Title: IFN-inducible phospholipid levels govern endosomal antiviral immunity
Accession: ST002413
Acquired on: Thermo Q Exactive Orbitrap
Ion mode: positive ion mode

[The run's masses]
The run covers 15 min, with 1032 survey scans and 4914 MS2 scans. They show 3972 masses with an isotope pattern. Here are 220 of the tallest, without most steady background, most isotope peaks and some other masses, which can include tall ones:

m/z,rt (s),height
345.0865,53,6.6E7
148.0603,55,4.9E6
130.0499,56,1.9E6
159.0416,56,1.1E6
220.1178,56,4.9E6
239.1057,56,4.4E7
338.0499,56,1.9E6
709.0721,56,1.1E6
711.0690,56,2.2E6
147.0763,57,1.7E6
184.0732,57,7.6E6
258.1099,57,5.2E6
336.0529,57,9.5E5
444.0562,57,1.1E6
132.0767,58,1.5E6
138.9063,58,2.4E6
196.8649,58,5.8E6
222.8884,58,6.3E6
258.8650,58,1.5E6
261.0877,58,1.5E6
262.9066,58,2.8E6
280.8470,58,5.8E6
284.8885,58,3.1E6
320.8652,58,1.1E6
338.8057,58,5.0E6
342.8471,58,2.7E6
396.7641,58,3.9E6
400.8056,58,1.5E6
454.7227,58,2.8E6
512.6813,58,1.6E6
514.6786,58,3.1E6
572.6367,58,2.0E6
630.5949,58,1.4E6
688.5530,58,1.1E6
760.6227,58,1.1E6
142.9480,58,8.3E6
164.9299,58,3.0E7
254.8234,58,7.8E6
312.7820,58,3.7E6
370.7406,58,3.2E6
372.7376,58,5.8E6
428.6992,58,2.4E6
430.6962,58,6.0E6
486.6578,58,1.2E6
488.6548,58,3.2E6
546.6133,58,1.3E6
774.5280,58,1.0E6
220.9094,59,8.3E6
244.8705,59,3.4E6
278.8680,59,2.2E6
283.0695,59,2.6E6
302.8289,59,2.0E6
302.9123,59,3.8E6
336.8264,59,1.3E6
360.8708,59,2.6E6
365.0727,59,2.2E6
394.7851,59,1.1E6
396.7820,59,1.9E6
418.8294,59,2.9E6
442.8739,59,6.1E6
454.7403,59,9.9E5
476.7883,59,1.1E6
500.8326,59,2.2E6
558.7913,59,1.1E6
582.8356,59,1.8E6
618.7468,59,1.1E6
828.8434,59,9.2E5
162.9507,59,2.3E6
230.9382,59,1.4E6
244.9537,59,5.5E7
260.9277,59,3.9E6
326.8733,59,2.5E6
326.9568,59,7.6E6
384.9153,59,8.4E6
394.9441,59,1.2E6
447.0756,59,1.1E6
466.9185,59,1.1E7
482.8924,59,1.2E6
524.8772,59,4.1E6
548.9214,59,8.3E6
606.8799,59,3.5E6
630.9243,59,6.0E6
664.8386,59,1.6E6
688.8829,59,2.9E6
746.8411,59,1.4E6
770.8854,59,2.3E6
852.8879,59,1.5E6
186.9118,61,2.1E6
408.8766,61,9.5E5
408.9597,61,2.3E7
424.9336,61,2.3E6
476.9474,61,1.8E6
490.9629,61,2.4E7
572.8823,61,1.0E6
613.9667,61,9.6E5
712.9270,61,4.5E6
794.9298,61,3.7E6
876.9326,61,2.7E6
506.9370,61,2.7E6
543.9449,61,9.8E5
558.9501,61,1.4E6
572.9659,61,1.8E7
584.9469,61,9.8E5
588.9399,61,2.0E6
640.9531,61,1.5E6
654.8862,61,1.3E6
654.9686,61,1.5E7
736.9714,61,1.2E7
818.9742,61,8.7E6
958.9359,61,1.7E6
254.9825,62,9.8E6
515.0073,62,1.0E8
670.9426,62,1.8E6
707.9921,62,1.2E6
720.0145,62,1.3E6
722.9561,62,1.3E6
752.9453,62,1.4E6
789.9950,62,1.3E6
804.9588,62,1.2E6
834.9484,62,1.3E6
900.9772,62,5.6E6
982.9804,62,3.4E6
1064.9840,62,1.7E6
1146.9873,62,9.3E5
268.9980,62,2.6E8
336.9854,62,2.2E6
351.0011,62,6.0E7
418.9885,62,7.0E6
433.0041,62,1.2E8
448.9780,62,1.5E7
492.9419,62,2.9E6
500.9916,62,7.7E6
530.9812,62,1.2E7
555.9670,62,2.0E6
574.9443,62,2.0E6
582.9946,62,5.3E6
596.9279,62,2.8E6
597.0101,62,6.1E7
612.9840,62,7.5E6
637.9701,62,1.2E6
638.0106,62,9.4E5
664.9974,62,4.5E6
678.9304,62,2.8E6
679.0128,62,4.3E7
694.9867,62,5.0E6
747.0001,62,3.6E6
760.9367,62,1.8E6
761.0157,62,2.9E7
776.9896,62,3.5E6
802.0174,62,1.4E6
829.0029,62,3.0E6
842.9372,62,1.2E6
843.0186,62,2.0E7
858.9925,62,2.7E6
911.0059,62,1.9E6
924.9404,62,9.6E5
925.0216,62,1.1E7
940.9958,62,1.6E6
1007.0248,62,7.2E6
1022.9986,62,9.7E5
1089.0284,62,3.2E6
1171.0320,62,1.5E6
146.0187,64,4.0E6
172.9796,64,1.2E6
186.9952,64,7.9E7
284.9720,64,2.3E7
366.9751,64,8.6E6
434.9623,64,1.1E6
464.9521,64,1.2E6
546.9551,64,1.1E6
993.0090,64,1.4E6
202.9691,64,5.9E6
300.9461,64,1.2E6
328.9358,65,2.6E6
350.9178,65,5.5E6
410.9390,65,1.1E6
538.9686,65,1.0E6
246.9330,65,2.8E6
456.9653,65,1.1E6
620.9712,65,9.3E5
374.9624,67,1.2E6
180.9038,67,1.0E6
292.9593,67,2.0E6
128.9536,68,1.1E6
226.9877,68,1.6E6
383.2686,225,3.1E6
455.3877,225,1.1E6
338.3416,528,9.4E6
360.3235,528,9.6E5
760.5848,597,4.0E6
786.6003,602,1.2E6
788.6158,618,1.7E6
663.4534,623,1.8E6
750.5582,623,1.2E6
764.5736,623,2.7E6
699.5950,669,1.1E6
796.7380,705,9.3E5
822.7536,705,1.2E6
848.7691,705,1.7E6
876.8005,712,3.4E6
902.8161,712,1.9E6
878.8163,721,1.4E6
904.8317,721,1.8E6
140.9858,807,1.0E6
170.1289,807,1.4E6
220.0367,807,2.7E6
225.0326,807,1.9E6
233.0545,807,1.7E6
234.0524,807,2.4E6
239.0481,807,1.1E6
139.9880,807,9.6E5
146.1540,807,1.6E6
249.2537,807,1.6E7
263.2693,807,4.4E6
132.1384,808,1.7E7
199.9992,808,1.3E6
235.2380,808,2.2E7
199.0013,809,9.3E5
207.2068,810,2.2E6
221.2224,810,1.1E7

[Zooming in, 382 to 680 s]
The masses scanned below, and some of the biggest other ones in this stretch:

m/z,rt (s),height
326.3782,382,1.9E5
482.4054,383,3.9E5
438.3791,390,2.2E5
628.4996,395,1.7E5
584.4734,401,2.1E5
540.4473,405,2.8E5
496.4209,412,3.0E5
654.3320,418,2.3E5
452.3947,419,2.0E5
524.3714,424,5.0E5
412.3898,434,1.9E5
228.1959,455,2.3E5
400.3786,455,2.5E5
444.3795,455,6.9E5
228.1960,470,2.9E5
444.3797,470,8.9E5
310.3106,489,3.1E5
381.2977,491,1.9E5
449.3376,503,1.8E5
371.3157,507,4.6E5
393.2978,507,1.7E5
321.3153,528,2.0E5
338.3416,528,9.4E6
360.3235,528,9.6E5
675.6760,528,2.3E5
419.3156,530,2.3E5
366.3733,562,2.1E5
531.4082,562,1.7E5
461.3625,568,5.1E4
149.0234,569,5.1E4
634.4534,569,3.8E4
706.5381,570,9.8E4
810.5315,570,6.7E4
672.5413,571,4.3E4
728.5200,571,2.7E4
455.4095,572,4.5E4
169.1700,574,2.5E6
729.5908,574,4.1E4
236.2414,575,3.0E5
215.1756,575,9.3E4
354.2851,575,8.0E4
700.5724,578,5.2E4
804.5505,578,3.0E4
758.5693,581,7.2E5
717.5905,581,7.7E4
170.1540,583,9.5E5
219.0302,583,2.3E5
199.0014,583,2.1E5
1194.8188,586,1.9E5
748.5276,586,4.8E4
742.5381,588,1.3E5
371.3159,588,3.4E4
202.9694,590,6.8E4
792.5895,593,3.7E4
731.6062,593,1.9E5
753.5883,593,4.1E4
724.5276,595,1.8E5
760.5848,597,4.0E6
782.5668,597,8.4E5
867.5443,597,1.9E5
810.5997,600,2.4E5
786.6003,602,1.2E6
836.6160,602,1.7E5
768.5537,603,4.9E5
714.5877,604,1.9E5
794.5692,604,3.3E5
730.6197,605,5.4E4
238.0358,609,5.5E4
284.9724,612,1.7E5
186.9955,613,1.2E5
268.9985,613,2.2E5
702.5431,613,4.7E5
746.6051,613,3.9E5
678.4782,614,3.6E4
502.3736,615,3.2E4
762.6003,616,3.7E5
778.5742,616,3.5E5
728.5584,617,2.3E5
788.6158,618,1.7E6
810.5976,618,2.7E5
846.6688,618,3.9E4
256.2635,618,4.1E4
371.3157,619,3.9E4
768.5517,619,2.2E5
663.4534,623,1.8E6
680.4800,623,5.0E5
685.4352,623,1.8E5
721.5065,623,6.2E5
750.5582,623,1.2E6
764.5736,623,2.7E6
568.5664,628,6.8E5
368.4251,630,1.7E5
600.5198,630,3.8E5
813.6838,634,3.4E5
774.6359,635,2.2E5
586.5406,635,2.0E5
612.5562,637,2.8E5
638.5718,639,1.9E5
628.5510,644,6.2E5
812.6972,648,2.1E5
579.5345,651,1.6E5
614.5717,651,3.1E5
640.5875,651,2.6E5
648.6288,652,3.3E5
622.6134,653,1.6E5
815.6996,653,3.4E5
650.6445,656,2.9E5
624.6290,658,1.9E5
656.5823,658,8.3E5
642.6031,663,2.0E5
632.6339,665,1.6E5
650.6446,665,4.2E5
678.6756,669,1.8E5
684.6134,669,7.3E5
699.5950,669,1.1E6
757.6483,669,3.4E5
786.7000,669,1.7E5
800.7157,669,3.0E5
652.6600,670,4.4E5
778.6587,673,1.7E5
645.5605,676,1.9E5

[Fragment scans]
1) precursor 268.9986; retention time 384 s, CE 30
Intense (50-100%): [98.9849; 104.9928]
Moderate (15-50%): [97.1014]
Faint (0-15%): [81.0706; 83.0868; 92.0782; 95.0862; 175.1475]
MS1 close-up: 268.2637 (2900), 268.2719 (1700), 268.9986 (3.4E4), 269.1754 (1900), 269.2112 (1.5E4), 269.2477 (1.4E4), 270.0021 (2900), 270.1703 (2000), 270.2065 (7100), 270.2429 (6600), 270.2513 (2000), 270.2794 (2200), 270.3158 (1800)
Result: Likely salt cluster ion: C6H9O6Na4+. The spectrum may be mixed.

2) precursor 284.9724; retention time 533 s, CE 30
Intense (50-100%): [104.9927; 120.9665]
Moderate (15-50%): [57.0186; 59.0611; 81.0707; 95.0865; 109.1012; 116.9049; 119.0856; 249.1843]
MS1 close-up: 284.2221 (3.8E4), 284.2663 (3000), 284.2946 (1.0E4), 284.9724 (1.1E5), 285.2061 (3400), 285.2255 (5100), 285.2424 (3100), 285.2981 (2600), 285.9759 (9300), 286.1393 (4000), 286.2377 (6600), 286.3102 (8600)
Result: By mass alone: 81.0707 C6H9+, 59.0611 C2H7N2+. No confident formula. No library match.

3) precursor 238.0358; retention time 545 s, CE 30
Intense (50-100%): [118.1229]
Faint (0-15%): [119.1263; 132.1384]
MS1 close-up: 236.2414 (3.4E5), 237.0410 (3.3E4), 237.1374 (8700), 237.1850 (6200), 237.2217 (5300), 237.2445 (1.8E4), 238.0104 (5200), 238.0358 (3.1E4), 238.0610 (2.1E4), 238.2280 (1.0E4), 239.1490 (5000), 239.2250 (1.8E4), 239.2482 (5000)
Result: No confident formula. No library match. The spectrum may be mixed.

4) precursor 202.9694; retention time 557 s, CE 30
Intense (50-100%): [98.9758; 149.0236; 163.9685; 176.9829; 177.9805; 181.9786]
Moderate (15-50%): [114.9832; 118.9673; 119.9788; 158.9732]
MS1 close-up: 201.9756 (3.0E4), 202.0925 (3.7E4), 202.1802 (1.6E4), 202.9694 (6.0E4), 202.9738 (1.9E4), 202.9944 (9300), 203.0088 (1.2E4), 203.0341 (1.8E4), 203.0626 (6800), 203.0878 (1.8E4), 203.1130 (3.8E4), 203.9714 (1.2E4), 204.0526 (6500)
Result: Likely inorganic or metal-containing ion. The spectrum may be mixed.

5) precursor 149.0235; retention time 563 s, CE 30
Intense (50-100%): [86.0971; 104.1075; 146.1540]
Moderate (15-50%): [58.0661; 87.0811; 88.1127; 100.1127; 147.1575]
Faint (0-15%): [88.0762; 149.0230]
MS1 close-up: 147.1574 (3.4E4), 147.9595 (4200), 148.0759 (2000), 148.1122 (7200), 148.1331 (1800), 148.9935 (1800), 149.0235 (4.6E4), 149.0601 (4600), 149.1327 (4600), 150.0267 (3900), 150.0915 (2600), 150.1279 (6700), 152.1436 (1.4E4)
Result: No confident formula. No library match.

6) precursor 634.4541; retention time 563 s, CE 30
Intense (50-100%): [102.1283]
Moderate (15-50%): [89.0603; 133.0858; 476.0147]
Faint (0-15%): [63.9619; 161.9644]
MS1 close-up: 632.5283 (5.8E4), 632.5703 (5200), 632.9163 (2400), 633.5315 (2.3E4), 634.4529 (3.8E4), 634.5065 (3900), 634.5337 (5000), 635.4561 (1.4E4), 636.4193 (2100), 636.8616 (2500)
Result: Tentative composition C33H64NO10+. This scan alone may not settle the call.
Peaks: 89.0603 C4H9O2+; 133.0858 C6H13O3+

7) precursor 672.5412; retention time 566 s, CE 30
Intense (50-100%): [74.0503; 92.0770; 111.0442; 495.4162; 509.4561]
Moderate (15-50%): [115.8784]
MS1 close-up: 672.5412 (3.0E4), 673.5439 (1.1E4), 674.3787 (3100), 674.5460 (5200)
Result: Tentative composition C38H74NO8+. Much of the strong signal is not assigned to this ion.

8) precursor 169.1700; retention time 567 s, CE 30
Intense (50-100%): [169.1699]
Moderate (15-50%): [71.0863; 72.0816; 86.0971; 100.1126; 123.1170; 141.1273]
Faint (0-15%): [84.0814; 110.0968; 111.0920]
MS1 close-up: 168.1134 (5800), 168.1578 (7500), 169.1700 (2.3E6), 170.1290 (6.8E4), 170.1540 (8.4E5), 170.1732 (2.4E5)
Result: Tentative composition C10H21N2+.
Peaks: 71.0863 C5H11+ loss of C5H10N2; 72.0816 C4H10N+ loss of C6H11N; 84.0814 C5H10N+ loss of C5H11N; 86.0971 C5H12N+ loss of C5H9N; 100.1126 C6H14N+ loss of C4H7N; 110.0968 C7H12N+ loss of C3H9N; 111.0920 C6H11N2+ loss of C4H10; 123.1170 C9H15+ loss of CH6N2; 169.1699 precursor

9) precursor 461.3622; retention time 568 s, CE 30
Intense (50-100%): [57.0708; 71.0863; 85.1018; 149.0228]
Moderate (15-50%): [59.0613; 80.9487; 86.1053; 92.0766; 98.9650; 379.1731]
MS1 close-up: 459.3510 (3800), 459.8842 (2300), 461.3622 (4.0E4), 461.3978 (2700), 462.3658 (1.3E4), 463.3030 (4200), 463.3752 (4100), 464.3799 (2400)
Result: Tentative composition C29H49O4+. This scan alone may not settle the call.
Ranked candidates for C29H48O4 [M+H]+: CC(C)CCCCCCCCCCOC(=O)c1ccccc1C(=O)OCCCCCC(C)C: 9%; 1-O-decyl 2-O-undecyl benzene-1,2-dicarboxylate, CCCCCCCCCCCOC(=O)c1ccccc1C(=O)OCCCCCCCCCC: 3%; something else: 88%
Peaks: 57.0708 C4H9+; 71.0863 C5H11+; 85.1018 C6H13+; 149.0228 C8H5O3+

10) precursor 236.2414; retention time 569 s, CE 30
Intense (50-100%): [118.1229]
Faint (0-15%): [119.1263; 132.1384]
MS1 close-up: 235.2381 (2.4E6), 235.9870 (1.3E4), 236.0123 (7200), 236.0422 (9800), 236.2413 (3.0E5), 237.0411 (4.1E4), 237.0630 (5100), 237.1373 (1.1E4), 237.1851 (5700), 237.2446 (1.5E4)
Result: No confident formula. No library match.

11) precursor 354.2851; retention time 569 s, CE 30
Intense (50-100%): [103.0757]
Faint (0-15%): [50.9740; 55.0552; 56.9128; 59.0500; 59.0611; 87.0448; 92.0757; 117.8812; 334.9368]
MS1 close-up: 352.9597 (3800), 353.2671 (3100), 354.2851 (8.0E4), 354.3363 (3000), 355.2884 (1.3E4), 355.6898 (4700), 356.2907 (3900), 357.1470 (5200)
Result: C17H40NO6+; most likely C17H36O6 as [M+NH4]+. No structure assigned. This scan alone may not settle the call.
Ranked candidates for C17H36O6 [M+NH4]+: CCCCOCCOCCOCOCCOCCOCCCC: 38%; something else: 62%
Peaks: 55.0552 C4H7+; 59.0500 C3H7O+; 87.0448 C4H7O2+; 103.0757 C5H11O2+

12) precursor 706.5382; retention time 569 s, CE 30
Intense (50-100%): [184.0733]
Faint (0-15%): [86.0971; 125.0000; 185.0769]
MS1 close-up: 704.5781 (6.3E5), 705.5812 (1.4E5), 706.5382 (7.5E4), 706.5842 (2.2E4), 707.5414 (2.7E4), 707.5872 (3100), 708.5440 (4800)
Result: Level 3: PC 30:0 | C38H76NO8P | [M+H]+.
Peaks: 86.0971 C5H12N+; 125.0000 C2H6O4P+; 184.0733 C5H15NO4P+

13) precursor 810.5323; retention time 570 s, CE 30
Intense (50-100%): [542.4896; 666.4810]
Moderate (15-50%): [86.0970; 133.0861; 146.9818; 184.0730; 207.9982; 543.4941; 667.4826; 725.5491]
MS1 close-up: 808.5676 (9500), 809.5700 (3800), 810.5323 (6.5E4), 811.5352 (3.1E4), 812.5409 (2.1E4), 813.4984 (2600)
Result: By mass alone: 133.0861 C6H13O3+, 86.0970 C5H12N+. Often a marker: 133.0861 (polyethylene glycol unit); isomers are possible. No confident formula. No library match.

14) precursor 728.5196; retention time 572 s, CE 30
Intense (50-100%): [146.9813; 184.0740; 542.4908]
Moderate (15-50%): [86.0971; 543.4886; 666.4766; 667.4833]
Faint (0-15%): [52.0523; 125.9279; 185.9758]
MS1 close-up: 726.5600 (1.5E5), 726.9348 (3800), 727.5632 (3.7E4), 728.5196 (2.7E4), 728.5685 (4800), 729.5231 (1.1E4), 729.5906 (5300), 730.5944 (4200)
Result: Comes out with scan 12, and the two masses fit one molecule, C38H76NO8P, as [M+H]+ there and [M+Na]+ here. The ion is then C38H76NNaO8P+.
Peaks: 86.0971 C5H12N+; 146.9813 C2H5NaO4P+; 542.4908 C34H65NNaO2+ loss of C4H11O6P

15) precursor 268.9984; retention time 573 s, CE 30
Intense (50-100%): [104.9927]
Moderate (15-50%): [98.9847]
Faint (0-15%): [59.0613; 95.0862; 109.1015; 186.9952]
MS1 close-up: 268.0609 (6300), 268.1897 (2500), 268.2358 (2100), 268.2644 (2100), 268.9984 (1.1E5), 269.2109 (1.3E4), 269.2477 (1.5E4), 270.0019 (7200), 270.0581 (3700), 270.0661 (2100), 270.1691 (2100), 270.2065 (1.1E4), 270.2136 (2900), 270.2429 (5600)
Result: Likely salt cluster ion: C6H9O6Na4+.

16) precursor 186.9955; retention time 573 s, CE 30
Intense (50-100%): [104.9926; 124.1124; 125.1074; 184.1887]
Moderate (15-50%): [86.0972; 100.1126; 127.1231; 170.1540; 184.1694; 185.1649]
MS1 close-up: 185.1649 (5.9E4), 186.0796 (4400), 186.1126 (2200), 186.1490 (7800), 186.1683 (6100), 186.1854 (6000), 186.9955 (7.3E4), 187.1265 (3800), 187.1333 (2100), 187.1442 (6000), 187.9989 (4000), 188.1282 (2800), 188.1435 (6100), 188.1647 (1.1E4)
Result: No confident formula. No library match.

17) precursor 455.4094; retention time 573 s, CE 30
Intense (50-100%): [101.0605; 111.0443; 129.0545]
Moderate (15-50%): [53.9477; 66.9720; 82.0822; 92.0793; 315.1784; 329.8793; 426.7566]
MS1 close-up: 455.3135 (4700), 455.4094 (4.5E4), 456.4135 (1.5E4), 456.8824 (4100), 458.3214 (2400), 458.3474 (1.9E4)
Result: Tentative composition C28H55O4+.
Ranked candidates for C28H54O4 [M+H]+: 6-docosoxy-6-oxohexanoic acid, CCCCCCCCCCCCCCCCCCCCCCOC(=O)CCCCC(=O)O: 16%; 6-O-octan-2-yl 1-O-tetradecyl hexanedioate, CCCCCCCCCCCCCCOC(=O)CCCCC(=O)OC(C)CCCCCC: 4%; something else: 80%
Peaks: 101.0605 C5H9O2+; 111.0443 C6H7O2+; 129.0545 C6H9O3+

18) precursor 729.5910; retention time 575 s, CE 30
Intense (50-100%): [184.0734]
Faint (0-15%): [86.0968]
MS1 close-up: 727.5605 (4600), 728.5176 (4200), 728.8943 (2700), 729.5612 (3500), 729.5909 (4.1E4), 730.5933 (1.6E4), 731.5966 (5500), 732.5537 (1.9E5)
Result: [M+H]+ of SM 36:2;O2, C41H81N2O6P (rule-based lipid annotation).
Peaks: 86.0968 C5H12N+; 184.0734 C5H15NO4P+

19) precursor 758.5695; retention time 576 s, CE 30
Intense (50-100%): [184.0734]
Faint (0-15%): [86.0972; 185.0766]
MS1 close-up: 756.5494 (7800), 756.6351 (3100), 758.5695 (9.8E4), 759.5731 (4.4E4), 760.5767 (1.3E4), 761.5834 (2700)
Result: Likely the lipid PC 34:2 (C42H80NO8P, [M+H]+). This scan alone may not settle the call.
Peaks: 86.0972 C5H12N+; 184.0734 C5H15NO4P+

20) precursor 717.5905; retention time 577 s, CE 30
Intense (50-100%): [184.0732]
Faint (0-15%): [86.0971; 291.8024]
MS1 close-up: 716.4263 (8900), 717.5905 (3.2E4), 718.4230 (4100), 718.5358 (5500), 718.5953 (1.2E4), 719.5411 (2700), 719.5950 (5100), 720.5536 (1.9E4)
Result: Level 3: SM 35:1;O2 | C40H81N2O6P | [M+H]+. Only the total of carbons and double bonds is known.
Peaks: 86.0971 C5H12N+; 184.0732 C5H15NO4P+

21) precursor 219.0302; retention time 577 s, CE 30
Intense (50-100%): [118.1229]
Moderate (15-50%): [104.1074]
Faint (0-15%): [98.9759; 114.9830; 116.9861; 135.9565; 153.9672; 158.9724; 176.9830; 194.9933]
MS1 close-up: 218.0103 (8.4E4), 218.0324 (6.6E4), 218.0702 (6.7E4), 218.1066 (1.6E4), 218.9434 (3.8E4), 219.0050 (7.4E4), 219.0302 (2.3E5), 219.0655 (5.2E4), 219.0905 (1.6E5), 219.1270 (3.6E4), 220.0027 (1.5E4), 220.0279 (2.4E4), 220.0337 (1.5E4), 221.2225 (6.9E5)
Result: No confident formula. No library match. The spectrum may be mixed.

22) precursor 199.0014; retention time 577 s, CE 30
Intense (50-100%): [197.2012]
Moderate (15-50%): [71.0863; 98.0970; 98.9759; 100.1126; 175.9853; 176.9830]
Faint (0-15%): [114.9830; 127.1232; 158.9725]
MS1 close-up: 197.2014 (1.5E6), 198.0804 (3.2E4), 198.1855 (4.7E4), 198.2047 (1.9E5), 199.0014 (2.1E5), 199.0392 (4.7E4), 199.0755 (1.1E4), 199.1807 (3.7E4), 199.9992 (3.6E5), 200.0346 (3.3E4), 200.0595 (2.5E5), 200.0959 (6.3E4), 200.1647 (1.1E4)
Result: No confident formula. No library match. The spectrum may be mixed.

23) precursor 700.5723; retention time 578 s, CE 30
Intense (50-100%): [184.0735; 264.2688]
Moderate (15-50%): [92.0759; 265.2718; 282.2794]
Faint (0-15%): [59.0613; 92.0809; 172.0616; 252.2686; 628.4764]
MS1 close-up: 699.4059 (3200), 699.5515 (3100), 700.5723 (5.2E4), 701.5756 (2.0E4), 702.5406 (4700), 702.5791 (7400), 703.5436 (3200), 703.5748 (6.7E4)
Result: hexosylceramide; HexCer 18:1;O2/16:0; C40H77NO8; [M+H]+.
Peaks: 172.0616 C7H10NO4+; 252.2686 C17H34N+; 264.2688 C18H34N+; 282.2794 C18H36NO+

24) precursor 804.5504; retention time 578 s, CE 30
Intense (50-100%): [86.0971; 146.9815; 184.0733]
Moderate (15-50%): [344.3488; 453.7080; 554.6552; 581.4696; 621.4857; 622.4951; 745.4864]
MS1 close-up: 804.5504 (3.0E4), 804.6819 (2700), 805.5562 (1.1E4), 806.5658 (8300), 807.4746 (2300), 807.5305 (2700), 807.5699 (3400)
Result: Tentative composition C44H80NNaO8P+.
Peaks: 86.0971 C5H12N+; 146.9815 C2H5NaO4P+; 622.4951 C35H70NNaO4P+ loss of C9H10O4

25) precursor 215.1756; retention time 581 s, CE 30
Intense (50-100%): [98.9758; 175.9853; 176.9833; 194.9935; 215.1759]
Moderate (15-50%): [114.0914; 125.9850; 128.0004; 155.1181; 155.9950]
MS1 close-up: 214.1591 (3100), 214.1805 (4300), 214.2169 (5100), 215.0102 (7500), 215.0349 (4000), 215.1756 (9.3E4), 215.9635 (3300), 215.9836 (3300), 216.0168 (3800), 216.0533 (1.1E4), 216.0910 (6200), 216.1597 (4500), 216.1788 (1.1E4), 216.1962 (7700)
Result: Tentative composition C11H23N2O2+. The call may need more than this one scan. Much of the strong signal is not assigned to this ion.

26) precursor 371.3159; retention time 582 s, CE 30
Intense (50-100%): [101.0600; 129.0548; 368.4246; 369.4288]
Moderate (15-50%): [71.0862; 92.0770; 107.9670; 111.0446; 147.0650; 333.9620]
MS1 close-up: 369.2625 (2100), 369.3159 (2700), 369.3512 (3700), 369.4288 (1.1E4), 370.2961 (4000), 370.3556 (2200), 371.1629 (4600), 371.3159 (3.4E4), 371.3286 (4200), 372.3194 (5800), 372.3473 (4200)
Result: Ion formula C22H43O4+; adduct and structure open. Much of the strong signal is not assigned to this ion.

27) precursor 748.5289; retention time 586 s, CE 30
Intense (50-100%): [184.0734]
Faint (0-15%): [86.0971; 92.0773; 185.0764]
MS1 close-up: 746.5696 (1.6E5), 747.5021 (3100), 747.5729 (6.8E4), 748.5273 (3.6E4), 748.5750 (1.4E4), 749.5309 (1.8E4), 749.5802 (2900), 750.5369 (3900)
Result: Tentative composition C43H75NO7P+.
Peaks: 86.0971 C5H12N+; 184.0734 C5H15NO4P+

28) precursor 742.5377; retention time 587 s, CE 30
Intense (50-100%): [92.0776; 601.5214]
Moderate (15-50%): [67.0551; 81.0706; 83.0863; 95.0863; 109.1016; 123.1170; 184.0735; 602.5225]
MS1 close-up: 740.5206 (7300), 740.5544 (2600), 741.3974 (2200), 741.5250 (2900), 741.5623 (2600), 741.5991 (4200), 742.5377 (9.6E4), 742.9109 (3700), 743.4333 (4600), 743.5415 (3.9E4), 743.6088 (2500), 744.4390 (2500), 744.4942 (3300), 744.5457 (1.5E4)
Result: Tentative composition C41H77NO8P+.
Peaks: 67.0551 C5H7+; 81.0706 C6H9+; 83.0863 C6H11+; 95.0863 C7H11+; 109.1016 C8H13+; 123.1170 C9H15+; 184.0735 C5H15NO4P+; 601.5214 C39H69O4+ loss of C2H8NO4P

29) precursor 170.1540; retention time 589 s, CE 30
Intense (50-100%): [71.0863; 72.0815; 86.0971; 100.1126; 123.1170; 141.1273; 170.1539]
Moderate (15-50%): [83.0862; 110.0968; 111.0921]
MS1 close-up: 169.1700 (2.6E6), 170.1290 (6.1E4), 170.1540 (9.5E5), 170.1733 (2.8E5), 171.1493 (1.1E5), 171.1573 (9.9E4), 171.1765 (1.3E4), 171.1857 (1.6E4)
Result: C10H20NO+; most likely C10H19NO as [M+H]+. No structure assigned.
Peaks: 71.0863 C5H11+ loss of C5H9NO; 72.0815 C4H10N+ loss of C6H10O; 83.0862 C6H11+ loss of C4H9NO; 86.0971 C5H12N+ loss of C5H8O; 100.1126 C6H14N+ loss of C4H6O; 110.0968 C7H12N+ loss of C3H8O; 123.1170 C9H15+ loss of CH5NO; 141.1273 C9H17O+ loss of CH3N; 170.1539 precursor

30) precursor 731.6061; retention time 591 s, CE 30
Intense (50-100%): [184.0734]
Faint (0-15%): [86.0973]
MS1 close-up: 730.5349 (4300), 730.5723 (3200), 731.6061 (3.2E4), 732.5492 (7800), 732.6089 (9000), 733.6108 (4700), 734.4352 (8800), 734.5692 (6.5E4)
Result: sphingomyelin; SM 36:1;O2; C41H83N2O6P; [M+H]+.
Peaks: 86.0973 C5H12N+; 184.0734 C5H15NO4P+

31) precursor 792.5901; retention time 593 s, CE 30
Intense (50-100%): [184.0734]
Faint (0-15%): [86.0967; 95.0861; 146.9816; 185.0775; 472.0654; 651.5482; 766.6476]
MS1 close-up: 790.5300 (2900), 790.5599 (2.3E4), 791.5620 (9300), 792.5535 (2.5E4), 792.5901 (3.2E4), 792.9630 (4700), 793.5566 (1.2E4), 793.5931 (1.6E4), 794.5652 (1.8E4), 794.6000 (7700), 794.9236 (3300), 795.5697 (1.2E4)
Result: C46H83NO7P+; most likely C46H82NO7P as [M+H]+. No structure assigned.
Peaks: 86.0967 C5H12N+; 95.0861 C7H11+; 184.0734 C5H15NO4P+; 651.5482 C40H76O4P+ loss of C6H7NO3

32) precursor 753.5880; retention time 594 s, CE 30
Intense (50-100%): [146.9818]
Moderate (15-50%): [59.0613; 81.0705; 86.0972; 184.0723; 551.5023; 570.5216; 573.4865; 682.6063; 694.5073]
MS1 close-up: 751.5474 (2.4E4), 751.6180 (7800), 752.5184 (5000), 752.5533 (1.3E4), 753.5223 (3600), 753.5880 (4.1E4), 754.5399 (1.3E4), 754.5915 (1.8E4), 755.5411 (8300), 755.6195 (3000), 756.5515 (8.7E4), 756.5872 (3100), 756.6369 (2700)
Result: Appears at about the same time as scan 30, and together they fit one molecule, C41H83N2O6P, as [M+H]+ there and [M+Na]+ here. [M+Na]+ of SM 36:1;O2, C41H83N2O6P.
Peaks: 59.0613 C2H7N2+; 81.0705 C6H9+; 86.0972 C5H12N+; 146.9818 C2H5NaO4P+

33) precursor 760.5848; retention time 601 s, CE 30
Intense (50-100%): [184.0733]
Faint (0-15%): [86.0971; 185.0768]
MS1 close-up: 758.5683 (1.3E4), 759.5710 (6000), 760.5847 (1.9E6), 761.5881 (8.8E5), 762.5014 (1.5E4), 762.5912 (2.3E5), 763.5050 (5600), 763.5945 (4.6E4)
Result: Lipid: PC 34:1 (C42H82NO8P, [M+H]+).
Peaks: 86.0971 C5H12N+; 184.0733 C5H15NO4P+

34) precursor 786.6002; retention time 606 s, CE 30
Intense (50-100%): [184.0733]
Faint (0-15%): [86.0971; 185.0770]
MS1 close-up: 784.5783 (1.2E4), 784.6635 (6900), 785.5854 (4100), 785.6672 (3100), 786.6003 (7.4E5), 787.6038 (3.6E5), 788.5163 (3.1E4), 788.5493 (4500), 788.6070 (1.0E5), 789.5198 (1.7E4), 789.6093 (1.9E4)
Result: phosphatidylcholine; PC 36:2; C44H84NO8P; [M+H]+.
Peaks: 86.0971 C5H12N+; 184.0733 C5H15NO4P+

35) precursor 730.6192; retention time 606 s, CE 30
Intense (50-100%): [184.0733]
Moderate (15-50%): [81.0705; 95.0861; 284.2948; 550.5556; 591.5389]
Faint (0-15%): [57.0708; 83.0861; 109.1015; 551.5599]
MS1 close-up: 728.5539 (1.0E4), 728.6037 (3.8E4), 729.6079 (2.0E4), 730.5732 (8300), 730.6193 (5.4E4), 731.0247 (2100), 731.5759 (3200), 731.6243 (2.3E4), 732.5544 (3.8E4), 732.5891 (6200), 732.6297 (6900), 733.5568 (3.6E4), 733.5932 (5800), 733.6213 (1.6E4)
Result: By mass alone: 109.1015 C8H13+, 95.0861 C7H11+, 83.0861 C6H11+, 81.0705 C6H9+. No confident formula. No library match.

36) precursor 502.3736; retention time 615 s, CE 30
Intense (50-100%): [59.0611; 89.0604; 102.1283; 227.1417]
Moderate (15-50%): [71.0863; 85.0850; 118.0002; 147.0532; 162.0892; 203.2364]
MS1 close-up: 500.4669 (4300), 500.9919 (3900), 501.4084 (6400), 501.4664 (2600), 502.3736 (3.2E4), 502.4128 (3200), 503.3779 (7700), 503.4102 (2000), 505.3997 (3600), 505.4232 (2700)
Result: Tentative composition C27H52NO7+. This scan alone may not settle the call.
Peaks: 71.0863 C5H11+

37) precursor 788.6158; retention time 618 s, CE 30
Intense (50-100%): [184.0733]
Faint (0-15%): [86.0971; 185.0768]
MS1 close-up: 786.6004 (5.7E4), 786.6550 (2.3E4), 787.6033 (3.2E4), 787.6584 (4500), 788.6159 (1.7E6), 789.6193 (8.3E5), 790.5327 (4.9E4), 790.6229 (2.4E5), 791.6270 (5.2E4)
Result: PC 36:1, C44H86NO8P, [M+H]+; phosphatidylcholine by its class-specific fragments. Sum composition; the individual chains are not resolved.
Peaks: 86.0971 C5H12N+; 184.0733 C5H15NO4P+

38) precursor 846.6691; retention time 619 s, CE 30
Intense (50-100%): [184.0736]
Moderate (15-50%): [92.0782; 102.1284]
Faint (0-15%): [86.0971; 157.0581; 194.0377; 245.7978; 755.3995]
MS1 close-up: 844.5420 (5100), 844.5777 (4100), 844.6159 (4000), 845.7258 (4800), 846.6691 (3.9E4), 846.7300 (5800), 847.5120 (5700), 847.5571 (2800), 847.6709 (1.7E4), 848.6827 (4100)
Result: By mass alone: 102.1284 C6H16N+, 86.0971 C5H12N+. No confident formula. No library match.

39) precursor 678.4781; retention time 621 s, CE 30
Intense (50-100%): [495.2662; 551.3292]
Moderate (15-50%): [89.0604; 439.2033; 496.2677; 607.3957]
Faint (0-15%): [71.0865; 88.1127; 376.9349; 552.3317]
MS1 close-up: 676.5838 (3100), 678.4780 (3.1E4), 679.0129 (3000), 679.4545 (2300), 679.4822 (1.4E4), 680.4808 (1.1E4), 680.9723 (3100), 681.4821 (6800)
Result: By mass alone: 89.0604 C4H9O2+, 88.1127 C5H14N+. Often a marker: 89.0604 (polyethylene glycol unit); isomers are possible. No confident formula. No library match.

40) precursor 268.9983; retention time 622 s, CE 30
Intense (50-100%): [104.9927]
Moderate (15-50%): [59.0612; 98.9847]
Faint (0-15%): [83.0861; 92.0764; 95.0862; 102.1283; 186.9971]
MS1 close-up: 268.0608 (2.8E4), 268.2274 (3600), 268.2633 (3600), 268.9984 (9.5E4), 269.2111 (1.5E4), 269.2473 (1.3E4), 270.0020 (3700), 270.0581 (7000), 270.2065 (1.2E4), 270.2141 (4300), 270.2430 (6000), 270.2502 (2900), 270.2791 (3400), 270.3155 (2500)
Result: Likely salt cluster ion: C6H9O6Na4+.

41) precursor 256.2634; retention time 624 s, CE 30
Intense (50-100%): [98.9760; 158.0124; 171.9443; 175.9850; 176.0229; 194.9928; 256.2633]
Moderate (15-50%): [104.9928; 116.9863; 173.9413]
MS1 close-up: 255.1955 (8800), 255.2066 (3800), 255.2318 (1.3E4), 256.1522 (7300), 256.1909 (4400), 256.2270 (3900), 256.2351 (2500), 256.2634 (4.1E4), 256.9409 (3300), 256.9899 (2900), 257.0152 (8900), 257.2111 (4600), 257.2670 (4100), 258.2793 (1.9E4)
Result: Tentative composition C16H34NO+. The call may need more than this one scan. Much of the strong signal is not assigned to this ion.

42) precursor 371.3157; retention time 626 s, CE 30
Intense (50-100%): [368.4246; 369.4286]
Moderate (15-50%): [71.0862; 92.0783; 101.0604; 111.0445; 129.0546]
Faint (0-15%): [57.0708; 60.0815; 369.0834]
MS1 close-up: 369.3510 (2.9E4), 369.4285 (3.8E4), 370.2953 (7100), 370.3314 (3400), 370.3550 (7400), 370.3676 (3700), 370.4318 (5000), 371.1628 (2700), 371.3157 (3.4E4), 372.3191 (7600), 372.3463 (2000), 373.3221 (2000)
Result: Ion formula C22H43O4+; adduct and structure open. Much of the strong signal is not assigned to this ion.

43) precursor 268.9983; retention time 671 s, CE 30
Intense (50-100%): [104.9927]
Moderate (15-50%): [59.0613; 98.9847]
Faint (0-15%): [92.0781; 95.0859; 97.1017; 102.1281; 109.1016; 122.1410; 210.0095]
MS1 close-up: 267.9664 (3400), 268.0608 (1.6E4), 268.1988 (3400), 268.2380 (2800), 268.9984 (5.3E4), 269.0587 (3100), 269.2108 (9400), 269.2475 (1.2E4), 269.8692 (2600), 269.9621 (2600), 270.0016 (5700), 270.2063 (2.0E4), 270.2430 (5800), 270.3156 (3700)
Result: Likely salt cluster ion: C6H9O6Na4+.

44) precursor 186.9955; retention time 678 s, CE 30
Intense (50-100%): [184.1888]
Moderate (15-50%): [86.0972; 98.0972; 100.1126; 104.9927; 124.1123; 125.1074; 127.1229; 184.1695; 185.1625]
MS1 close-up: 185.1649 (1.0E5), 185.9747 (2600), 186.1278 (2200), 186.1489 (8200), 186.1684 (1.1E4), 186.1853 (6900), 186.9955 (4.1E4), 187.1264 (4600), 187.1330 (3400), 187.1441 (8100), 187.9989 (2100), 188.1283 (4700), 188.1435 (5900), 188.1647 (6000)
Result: No confident formula. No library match.

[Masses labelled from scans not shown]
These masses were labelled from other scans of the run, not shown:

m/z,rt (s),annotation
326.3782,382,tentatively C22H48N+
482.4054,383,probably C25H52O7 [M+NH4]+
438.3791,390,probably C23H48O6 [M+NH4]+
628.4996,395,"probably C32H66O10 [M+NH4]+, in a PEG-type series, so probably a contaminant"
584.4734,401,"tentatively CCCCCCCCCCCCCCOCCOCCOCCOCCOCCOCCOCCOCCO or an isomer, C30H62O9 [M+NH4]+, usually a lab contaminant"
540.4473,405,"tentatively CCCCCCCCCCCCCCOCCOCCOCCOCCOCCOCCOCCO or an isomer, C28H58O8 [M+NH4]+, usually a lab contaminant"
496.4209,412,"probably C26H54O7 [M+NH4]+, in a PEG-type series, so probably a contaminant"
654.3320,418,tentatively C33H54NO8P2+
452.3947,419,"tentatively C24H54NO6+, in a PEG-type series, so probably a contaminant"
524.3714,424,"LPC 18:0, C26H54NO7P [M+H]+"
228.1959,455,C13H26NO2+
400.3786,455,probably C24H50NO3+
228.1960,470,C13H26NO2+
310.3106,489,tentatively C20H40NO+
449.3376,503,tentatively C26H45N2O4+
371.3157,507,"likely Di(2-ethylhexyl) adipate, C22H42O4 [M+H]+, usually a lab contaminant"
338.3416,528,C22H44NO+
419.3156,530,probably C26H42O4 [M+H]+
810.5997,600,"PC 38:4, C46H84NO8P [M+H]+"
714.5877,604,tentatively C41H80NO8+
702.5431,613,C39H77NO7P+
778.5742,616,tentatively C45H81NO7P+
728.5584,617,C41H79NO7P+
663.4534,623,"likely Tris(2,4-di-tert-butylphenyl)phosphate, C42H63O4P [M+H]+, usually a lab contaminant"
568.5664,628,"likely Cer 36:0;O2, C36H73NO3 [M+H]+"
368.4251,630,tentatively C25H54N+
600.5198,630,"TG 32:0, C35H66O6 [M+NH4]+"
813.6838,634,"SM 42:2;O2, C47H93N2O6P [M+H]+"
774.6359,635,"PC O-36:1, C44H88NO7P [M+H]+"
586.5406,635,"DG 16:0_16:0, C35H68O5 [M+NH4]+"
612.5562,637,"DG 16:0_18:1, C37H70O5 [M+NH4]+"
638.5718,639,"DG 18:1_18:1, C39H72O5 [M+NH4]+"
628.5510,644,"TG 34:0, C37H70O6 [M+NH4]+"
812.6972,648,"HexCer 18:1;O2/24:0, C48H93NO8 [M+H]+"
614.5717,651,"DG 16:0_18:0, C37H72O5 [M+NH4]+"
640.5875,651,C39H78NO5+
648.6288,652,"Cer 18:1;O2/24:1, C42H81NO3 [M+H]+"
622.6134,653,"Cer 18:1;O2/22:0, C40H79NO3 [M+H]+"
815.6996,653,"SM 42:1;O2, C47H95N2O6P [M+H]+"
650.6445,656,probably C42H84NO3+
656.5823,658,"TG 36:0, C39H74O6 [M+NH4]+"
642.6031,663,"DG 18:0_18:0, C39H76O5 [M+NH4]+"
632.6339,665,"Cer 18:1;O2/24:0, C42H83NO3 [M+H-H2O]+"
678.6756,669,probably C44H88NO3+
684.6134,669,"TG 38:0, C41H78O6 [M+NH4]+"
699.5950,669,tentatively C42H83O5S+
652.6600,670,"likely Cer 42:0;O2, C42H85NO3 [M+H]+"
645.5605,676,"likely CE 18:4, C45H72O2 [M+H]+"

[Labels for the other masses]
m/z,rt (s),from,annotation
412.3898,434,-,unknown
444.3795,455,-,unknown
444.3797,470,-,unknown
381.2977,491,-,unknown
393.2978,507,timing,"probably [M+Na]+ of the molecule that gives 371.3157 (likely Di(2-ethylhexyl) adipate), usually a lab contaminant"
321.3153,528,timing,probably [M+H-NH3]+ of the molecule that gives 338.3416 (C22H43NO)
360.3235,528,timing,probably [M+Na]+ of the molecule that gives 338.3416 (C22H43NO)
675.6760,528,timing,probably [2M+H]+ of the molecule that gives 338.3416 (C22H43NO)
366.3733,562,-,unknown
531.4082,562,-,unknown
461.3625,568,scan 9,tentatively C29H49O4+
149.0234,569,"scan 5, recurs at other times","unknown (perhaps background, or a peak's tail)"
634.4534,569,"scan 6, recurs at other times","tentatively C33H64NO10+ (perhaps background, or a peak's tail)"
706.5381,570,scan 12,"PC 30:0, C38H76NO8P [M+H]+"
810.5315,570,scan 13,unknown
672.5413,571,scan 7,tentatively C38H74NO8+ (the spectrum may be mixed)
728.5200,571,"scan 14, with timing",probably [M+Na]+ of the molecule that gives 706.5381 (PC 30:0)
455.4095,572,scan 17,tentatively C28H55O4+
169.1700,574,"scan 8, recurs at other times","tentatively C10H21N2+ (perhaps background, or a peak's tail)"
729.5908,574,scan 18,"SM 36:2;O2, C41H81N2O6P [M+H]+"
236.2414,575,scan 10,unknown
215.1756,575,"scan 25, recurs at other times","tentatively C11H23N2O2+ (the spectrum may be mixed) (perhaps background, or a peak's tail)"
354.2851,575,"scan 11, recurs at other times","probably C17H36O6 [M+NH4]+ (perhaps background, or a peak's tail)"
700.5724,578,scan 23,"HexCer 18:1;O2/16:0, C40H77NO8 [M+H]+"
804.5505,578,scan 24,tentatively C44H80NNaO8P+
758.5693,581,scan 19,"likely PC 34:2, C42H80NO8P [M+H]+"
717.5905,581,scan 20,"SM 35:1;O2, C40H81N2O6P [M+H]+"
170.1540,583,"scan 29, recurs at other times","probably C10H19NO [M+H]+ (perhaps background, or a peak's tail)"
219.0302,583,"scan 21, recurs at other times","unknown (perhaps background, or a peak's tail)"
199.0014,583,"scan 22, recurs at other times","unknown (perhaps background, or a peak's tail)"
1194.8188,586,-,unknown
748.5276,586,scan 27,tentatively C43H75NO7P+
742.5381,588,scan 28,tentatively C41H77NO8P+
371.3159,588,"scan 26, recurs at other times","probably C22H43O4+ (the spectrum may be mixed) (perhaps background, or a peak's tail)"
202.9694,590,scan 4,probably an inorganic or metal-containing ion
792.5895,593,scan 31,probably C46H82NO7P [M+H]+
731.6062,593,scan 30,"SM 36:1;O2, C41H83N2O6P [M+H]+"
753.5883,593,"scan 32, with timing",probably [M+Na]+ of the molecule that gives 731.6062 (SM 36:1;O2)
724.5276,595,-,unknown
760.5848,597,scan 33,"PC 34:1, C42H82NO8P [M+H]+"
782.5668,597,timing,probably [M+Na]+ of the molecule that gives 760.5848 (PC 34:1)
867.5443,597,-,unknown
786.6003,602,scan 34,"PC 36:2, C44H84NO8P [M+H]+"
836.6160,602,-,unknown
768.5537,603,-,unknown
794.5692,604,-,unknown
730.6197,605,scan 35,unknown
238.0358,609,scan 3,unknown
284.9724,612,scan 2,unknown
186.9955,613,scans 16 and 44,unknown
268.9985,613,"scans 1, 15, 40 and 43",probably a salt cluster ion
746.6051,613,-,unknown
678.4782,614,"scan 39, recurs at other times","unknown (perhaps background, or a peak's tail)"
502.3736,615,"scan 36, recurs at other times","tentatively C27H52NO7+ (perhaps background, or a peak's tail)"
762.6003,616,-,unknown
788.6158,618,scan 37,"PC 36:1, C44H86NO8P [M+H]+"
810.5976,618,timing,probably [M+Na]+ of the molecule that gives 788.6158 (PC 36:1)
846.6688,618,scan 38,unknown
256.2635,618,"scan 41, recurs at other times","tentatively C16H34NO+ (the spectrum may be mixed) (perhaps background, or a peak's tail)"
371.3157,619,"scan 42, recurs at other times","probably C22H43O4+ (the spectrum may be mixed) (perhaps background, or a peak's tail)"
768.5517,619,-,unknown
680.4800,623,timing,"probably [M+NH4]+ of the molecule that gives 663.4534 (likely Tris(2,4-di-tert-butylphenyl)phosphate), usually a lab contaminant"
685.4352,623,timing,"probably [M+Na]+ of the molecule that gives 663.4534 (likely Tris(2,4-di-tert-butylphenyl)phosphate), usually a lab contaminant"
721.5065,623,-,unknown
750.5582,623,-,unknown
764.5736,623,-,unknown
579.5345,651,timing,probably [M+H-H2O]+ of the molecule that gives 614.5717 (DG 16:0_18:0)
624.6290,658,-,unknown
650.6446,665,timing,probably [M+H]+ of the molecule that gives 632.6339 (Cer 18:1;O2/24:0)
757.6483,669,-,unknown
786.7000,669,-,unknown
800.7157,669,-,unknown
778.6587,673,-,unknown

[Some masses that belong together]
- At 507 s, 2 masses probably come from one molecule, likely Di(2-ethylhexyl) adipate (C22H42O4), usually a lab contaminant: 371.3157 [M+H]+ and 393.2978 [M+Na]+.
- At 528 s, 4 masses probably come from one molecule, C22H43NO: 338.3416 [M+H]+, 360.3235 [M+Na]+, 675.6760 [2M+H]+ and 321.3153 [M+H-NH3]+.
- At 570 s, 2 masses probably come from one molecule, PC 30:0 (C38H76NO8P): 706.5381 [M+H]+ and 728.5200 [M+Na]+.
- At 593 s, 2 masses probably come from one molecule, SM 36:1;O2 (C41H83N2O6P): 731.6062 [M+H]+ and 753.5883 [M+Na]+.
- At 597 s, 2 masses probably come from one molecule, PC 34:1 (C42H82NO8P): 760.5848 [M+H]+ and 782.5668 [M+Na]+.
- At 618 s, 2 masses probably come from one molecule, PC 36:1 (C44H86NO8P): 788.6158 [M+H]+ and 810.5976 [M+Na]+.
- At 623 s, 3 masses probably come from one molecule, likely Tris(2,4-di-tert-butylphenyl)phosphate (C42H63O4P), usually a lab contaminant: 663.4534 [M+H]+, 685.4352 [M+Na]+ and 680.4800 [M+NH4]+.
- At 651 s, 2 masses probably come from one molecule, DG 16:0_18:0 (C37H72O5): 614.5717 [M+NH4]+ and 579.5345 [M+H-H2O]+.
- At 665 s, 2 masses probably come from one molecule, Cer 18:1;O2/24:0 (C42H83NO3): 632.6339 [M+H-H2O]+ and 650.6446 [M+H]+.